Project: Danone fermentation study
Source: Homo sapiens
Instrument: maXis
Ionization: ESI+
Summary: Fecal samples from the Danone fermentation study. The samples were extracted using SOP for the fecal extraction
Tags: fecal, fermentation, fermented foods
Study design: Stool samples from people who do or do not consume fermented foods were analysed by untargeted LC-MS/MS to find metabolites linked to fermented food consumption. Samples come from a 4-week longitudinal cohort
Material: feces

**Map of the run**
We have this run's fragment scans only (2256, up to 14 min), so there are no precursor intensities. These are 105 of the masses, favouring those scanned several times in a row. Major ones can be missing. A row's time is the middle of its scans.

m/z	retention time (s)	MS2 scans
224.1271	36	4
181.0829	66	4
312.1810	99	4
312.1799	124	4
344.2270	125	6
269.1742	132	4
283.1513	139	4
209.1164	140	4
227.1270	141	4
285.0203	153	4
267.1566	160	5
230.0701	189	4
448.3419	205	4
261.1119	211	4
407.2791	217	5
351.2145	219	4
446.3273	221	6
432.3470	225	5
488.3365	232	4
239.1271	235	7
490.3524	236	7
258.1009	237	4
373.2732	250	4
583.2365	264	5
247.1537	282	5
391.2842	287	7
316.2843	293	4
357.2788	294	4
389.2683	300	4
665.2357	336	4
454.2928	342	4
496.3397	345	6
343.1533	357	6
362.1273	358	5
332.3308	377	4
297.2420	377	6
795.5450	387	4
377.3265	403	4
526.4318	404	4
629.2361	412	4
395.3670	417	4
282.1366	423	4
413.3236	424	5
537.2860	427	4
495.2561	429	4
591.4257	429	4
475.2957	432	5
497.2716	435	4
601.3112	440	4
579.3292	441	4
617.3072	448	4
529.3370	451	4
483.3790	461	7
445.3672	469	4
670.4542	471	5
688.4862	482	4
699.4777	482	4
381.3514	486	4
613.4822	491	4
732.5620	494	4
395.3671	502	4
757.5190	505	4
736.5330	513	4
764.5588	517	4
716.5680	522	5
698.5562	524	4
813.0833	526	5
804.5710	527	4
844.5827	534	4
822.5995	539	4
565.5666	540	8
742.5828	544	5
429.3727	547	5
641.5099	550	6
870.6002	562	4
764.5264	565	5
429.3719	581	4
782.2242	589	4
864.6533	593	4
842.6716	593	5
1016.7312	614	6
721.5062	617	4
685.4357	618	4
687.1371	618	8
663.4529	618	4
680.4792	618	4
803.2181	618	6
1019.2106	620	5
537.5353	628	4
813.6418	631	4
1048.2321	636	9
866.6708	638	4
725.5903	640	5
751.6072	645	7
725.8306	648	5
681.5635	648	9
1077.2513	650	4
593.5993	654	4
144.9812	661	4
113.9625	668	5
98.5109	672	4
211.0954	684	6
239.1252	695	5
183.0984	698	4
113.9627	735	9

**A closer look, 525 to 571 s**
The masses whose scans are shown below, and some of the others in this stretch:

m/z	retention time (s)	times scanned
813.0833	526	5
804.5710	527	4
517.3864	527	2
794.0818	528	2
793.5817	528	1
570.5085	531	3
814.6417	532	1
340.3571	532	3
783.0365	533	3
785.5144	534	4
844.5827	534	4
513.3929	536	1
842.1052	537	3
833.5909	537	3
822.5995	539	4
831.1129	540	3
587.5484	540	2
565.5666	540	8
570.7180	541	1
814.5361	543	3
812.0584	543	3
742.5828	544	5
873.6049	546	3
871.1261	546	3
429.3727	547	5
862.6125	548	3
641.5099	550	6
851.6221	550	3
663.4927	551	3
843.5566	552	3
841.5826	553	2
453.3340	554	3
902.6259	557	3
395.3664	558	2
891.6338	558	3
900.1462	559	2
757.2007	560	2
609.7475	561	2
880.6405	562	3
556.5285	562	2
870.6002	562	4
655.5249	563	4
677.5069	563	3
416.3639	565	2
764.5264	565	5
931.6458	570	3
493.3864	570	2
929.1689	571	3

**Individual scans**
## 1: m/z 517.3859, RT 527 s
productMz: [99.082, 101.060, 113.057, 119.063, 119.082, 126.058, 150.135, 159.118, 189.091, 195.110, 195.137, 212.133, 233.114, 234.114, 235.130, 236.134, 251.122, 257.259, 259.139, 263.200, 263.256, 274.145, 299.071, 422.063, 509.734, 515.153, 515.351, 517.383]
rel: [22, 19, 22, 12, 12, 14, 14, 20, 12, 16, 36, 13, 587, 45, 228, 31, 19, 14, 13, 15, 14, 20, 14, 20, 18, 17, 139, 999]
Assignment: Tentative composition C30H54NaO5+. Another ion of the same compound would help confirm this.
Peak formulas, by exact mass: 195.137 C12H19O2+; 233.114 C12H18NaO3+; 235.130 C12H20NaO3+; 517.383 precursor

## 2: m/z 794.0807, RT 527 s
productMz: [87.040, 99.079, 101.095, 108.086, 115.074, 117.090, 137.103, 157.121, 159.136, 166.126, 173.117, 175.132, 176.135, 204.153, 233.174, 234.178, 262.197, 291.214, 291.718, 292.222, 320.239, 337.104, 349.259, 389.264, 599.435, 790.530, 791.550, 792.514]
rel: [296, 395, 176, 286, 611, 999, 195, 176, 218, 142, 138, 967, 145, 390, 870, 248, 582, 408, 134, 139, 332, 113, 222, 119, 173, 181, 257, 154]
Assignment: By mass alone: 173.117 C9H17O3+, 117.090 C6H13O2+.

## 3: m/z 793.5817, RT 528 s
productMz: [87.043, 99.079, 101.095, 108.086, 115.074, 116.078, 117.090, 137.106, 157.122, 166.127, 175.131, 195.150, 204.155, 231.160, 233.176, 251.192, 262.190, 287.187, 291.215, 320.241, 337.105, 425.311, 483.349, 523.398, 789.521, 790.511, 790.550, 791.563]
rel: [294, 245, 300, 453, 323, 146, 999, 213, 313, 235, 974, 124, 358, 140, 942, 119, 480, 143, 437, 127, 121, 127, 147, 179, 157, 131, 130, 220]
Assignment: By mass alone: 157.122 C9H17O2+, 137.106 C8H13N2+, 87.043 C4H7O2+.

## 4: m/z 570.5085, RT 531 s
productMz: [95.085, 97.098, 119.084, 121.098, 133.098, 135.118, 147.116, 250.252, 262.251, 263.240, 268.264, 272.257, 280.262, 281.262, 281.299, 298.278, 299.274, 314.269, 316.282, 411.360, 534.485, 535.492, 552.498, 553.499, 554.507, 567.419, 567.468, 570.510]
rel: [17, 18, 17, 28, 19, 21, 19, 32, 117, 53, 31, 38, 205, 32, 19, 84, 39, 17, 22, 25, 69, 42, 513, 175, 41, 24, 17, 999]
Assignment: Likely formula C34H67NO5 ([M+H]+, ion C34H68NO5+).
Peak formulas, by exact mass: 250.252 C17H32N+; 262.251 C18H32N+; 272.257 C16H34NO2+; 280.262 C18H34NO+; 316.282 C18H38NO3+; 534.485 C34H64NO3+ (loss of 2 H2O); 552.498 C34H66NO4+ (loss of H2O); 570.510 precursor

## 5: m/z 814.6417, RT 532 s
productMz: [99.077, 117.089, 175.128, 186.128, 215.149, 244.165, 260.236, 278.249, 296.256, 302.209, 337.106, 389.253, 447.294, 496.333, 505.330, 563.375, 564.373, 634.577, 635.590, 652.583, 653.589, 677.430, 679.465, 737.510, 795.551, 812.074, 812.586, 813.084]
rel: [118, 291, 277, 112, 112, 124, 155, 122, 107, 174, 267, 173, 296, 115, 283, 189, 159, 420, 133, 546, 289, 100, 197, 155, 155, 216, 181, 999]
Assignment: Tentative composition C46H88NO10+.

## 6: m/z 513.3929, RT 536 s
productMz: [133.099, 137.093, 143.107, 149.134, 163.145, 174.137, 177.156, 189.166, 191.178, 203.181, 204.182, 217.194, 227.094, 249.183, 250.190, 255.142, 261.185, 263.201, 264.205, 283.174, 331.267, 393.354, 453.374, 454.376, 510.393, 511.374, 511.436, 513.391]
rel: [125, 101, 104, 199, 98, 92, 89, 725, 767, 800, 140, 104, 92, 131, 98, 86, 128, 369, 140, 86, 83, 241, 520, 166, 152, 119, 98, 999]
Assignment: Composition C33H53O4+; not identified further.

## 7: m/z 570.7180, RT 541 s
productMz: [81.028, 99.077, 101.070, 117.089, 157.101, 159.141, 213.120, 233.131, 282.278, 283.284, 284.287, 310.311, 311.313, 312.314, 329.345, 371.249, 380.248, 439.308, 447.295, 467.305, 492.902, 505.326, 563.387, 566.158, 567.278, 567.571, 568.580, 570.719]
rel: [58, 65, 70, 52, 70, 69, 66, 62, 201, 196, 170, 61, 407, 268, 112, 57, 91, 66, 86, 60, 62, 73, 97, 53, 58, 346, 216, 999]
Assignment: By mass alone: 157.101 C12H13+, 101.070 C4H9N2O+.

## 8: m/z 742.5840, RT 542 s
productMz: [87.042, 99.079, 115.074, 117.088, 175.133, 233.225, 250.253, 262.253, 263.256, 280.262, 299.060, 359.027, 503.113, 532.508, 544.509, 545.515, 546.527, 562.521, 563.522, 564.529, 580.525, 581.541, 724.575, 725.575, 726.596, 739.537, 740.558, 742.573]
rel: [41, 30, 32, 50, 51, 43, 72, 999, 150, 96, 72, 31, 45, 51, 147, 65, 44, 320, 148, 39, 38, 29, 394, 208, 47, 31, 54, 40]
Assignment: Likely formula C42H79NO9 ([M+H]+, ion C42H80NO9+). Likely class: Sphingolipids.
Peak formulas, by exact mass: 175.133 C9H19O3+; 233.225 C17H29+; 250.253 C17H32N+; 262.253 C18H32N+; 280.262 C18H34NO+; 532.508 C35H66NO2+; 544.509 C36H66NO2+ (loss of C6H14O7); 725.575 C42H79NO8+•; 742.573 precursor

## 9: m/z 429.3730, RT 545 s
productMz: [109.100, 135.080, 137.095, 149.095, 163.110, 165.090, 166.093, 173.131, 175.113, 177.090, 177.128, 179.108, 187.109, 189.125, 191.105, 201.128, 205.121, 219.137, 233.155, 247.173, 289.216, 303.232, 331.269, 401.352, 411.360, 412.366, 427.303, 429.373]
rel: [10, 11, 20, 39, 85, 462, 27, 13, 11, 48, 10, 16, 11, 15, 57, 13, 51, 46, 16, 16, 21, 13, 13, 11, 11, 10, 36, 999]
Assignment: Composition C29H49O2+; not identified further.
Peak formulas, by exact mass: 137.095 C9H13O+; 149.095 C10H13O+; 163.110 C11H15O+; 165.090 C10H13O2+; 177.090 C11H13O2+; 191.105 C12H15O2+; 205.121 C13H17O2+; 219.137 C14H19O2+; 289.216 C19H29O2+ (loss of C10H20); 429.373 precursor

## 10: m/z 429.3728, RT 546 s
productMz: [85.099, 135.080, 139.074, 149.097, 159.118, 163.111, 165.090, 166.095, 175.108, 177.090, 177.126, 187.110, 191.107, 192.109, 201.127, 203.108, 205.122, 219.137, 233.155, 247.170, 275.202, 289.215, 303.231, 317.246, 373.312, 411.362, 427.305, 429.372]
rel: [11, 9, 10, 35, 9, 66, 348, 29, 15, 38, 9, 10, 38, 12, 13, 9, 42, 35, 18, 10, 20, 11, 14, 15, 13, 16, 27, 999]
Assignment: Composition C29H49O2+; not identified further.
Peak formulas, by exact mass: 163.111 C11H15O+; 165.090 C10H13O2+; 177.090 C11H13O2+; 205.122 C13H17O2+; 219.137 C14H19O2+; 317.246 C21H33O2+ (loss of C8H16); 411.362 C29H47O+ (loss of H2O); 429.372 precursor
Chance of each structure: Cc1c(C)c2c(c(C)c1O)C=CC(C)(CCCC(C)CCCC(C)CCCC(C)C)O2 as [M+H]+ 0.12; Tocopherylquinone, CC1=C(C)C(=O)C(CCC(C)(O)CCCC(C)CCCC(C)CCCC(C)C)=C(C)C1=O as [M+H-H2O]+ 0.09; Cc1c(C)c2c(c(C)c1O)CCC(C)(CCCC(C)CCCC(C)CCCC(C)(C)O)O2 as [M+H-H2O]+ 0.04; 13-hydroxy-alpha-tocopherol, Cc1c(C)c2c(c(C)c1O)CCC(C)(CCCC(C)CCCC(C)CCCC(C)CO)O2 as [M+H-H2O]+ 0.03; something else 0.72

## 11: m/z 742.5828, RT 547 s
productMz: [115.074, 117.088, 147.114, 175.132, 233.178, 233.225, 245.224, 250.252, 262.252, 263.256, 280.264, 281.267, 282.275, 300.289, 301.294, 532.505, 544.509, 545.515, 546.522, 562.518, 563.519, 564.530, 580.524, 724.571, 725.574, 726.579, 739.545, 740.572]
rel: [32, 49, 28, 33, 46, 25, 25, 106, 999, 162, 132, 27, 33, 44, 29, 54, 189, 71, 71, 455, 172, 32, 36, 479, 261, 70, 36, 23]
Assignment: Likely formula C42H79NO9 ([M+H]+, ion C42H80NO9+).
Peak formulas, by exact mass: 250.252 C17H32N+; 262.252 C18H32N+; 300.289 C18H38NO2+; 532.505 C35H66NO2+; 544.509 C36H66NO2+ (loss of C6H14O7); 546.522 C36H68NO2+ (loss of C6H12O7); 562.518 C36H68NO3+ (loss of C6H12O6); 724.571 C42H78NO8+ (loss of H2O); 725.574 C42H79NO8+•

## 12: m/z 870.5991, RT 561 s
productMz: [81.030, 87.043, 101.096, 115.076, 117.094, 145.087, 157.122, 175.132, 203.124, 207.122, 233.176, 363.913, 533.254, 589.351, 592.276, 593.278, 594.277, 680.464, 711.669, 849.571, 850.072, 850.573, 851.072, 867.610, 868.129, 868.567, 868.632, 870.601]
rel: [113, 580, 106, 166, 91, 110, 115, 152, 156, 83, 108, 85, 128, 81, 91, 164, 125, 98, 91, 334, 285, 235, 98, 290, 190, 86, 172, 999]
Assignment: By mass alone: 157.122 C9H17O2+, 101.096 C6H13O+, 87.043 C4H7O2+.

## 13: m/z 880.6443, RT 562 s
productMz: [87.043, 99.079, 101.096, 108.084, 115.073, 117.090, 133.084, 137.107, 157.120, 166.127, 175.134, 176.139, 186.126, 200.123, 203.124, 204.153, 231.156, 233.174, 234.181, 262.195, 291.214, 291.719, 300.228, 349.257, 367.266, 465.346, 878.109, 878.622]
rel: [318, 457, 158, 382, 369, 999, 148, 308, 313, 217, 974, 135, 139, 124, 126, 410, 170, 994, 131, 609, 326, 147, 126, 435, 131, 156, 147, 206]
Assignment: By mass alone: 137.107 C8H13N2+, 101.096 C6H13O+.

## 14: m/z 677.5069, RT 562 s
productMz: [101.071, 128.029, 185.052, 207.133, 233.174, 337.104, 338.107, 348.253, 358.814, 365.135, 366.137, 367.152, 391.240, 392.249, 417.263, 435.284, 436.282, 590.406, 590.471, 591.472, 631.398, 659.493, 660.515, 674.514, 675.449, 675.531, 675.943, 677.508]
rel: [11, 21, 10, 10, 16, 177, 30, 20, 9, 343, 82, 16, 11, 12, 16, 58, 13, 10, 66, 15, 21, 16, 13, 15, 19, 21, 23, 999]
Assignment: Tentative composition C37H70N2NaO7+.

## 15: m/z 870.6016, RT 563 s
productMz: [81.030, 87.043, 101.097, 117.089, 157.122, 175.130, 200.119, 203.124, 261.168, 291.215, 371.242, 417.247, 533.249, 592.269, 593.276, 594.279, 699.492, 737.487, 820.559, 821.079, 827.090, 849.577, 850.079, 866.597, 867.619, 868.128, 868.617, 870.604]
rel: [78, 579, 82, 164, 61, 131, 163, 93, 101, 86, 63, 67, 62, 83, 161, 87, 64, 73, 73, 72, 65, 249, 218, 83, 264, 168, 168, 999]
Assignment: By mass alone: 157.122 C9H17O2+, 87.043 C4H7O2+.

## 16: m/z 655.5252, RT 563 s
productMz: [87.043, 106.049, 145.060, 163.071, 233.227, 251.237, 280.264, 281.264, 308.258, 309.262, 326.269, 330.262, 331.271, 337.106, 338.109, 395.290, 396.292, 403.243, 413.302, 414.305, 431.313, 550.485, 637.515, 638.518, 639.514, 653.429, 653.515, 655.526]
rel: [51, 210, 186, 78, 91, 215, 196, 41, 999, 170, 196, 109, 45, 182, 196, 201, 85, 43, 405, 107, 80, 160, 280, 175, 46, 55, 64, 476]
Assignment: Likely formula C37H70N2O7 ([M+H]+, ion C37H71N2O7+).
Peak formulas, by exact mass: 106.049 C3H8NO3+; 145.060 C5H9N2O3+; 163.071 C5H11N2O4+; 308.258 C19H34NO2+; 326.269 C22H34N2+•; 330.262 C18H36NO4+; 395.290 C22H39N2O4+; 403.243 C19H35N2O7+; 638.518 C37H70N2O6+•; 655.526 precursor

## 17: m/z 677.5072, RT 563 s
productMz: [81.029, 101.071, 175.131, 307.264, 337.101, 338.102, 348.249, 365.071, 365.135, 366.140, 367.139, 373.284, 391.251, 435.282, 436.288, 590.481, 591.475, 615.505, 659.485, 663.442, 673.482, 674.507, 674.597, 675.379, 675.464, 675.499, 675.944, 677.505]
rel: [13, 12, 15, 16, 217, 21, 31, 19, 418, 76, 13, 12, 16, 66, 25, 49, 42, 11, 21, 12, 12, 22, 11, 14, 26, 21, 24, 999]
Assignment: Elutes with scan 16, and together they fit one molecule, C37H70N2O7, as [M+H]+ there and [M+Na]+ here. So this ion is probably C37H70N2NaO7+.

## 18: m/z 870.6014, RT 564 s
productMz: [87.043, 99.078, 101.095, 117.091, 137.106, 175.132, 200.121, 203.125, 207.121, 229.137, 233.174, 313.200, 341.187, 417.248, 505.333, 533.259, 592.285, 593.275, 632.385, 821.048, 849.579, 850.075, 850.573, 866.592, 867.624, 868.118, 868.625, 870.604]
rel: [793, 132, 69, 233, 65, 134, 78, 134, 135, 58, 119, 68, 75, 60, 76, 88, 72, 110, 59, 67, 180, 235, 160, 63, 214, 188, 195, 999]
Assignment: By mass alone: 137.106 C8H13N2+, 117.091 C6H13O2+, 87.043 C4H7O2+.

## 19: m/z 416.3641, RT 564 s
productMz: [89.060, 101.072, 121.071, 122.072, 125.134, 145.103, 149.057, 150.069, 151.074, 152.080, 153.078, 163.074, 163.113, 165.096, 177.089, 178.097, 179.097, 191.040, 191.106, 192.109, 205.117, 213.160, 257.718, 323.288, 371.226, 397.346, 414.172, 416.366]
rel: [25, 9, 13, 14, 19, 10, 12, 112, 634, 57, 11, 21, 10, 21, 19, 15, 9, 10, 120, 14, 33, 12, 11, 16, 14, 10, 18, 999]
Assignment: Tentative formulas, best first: C24H51NO2P+ 0.42. By mass alone: 152.080 C7H10N3O+.

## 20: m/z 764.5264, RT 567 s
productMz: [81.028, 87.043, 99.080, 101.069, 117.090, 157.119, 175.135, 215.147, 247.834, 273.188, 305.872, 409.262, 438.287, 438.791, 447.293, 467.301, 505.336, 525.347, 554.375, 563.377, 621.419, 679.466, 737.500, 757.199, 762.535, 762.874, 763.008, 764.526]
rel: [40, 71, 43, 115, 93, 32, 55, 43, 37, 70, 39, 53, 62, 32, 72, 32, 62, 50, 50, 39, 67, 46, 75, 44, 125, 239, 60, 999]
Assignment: By mass alone: 99.080 C6H11O+, 87.043 C4H7O2+.

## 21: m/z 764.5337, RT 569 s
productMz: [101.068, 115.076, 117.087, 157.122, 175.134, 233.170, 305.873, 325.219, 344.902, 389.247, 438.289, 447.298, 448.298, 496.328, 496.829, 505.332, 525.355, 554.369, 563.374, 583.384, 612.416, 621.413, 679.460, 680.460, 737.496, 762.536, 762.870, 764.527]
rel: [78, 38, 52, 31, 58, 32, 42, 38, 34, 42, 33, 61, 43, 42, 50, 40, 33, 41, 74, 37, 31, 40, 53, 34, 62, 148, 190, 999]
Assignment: By mass alone: 157.122 C9H17O2+, 115.076 C6H11O2+.

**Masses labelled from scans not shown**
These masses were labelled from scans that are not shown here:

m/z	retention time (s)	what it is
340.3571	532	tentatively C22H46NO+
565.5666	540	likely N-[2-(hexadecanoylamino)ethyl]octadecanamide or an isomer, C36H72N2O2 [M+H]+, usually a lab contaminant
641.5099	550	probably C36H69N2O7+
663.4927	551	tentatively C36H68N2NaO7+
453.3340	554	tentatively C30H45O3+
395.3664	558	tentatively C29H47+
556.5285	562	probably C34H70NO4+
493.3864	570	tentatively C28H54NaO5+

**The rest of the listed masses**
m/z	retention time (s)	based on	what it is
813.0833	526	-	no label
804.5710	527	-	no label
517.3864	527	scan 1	tentatively C30H54NaO5+
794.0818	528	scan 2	no label
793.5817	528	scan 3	no label
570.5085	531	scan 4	probably C34H67NO5 [M+H]+
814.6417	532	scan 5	tentatively C46H88NO10+
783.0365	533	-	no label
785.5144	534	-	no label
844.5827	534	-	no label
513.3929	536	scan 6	probably C33H53O4+
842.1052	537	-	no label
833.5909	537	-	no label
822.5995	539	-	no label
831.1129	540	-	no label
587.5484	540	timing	probably [M+Na]+ of the molecule that gives 565.5666 (likely N-[2-(hexadecanoylamino)ethyl]octadecanamide or an isomer), usually a lab contaminant
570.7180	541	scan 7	no label
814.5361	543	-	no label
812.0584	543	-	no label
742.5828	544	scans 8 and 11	probably C42H79NO9 [M+H]+
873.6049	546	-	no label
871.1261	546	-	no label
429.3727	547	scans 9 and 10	C29H49O2+
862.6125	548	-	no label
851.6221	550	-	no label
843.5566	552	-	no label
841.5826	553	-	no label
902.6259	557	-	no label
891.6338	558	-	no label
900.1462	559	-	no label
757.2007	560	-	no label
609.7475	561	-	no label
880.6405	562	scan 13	no label
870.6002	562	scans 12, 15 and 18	no label
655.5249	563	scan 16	probably C37H70N2O7 [M+H]+
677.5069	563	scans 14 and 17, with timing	probably [M+Na]+ of the molecule that gives 655.5249 (C37H70N2O7)
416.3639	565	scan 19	no label
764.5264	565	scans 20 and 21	no label
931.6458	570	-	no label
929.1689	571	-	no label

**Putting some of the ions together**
- At 540 s, 2 masses probably come from one molecule, likely N-[2-(hexadecanoylamino)ethyl]octadecanamide or an isomer (C36H72N2O2), usually a lab contaminant: 565.5666 [M+H]+ and 587.5484 [M+Na]+.
- At 563 s, 2 masses probably come from one molecule, C37H70N2O7: 655.5249 [M+H]+ and 677.5069 [M+Na]+.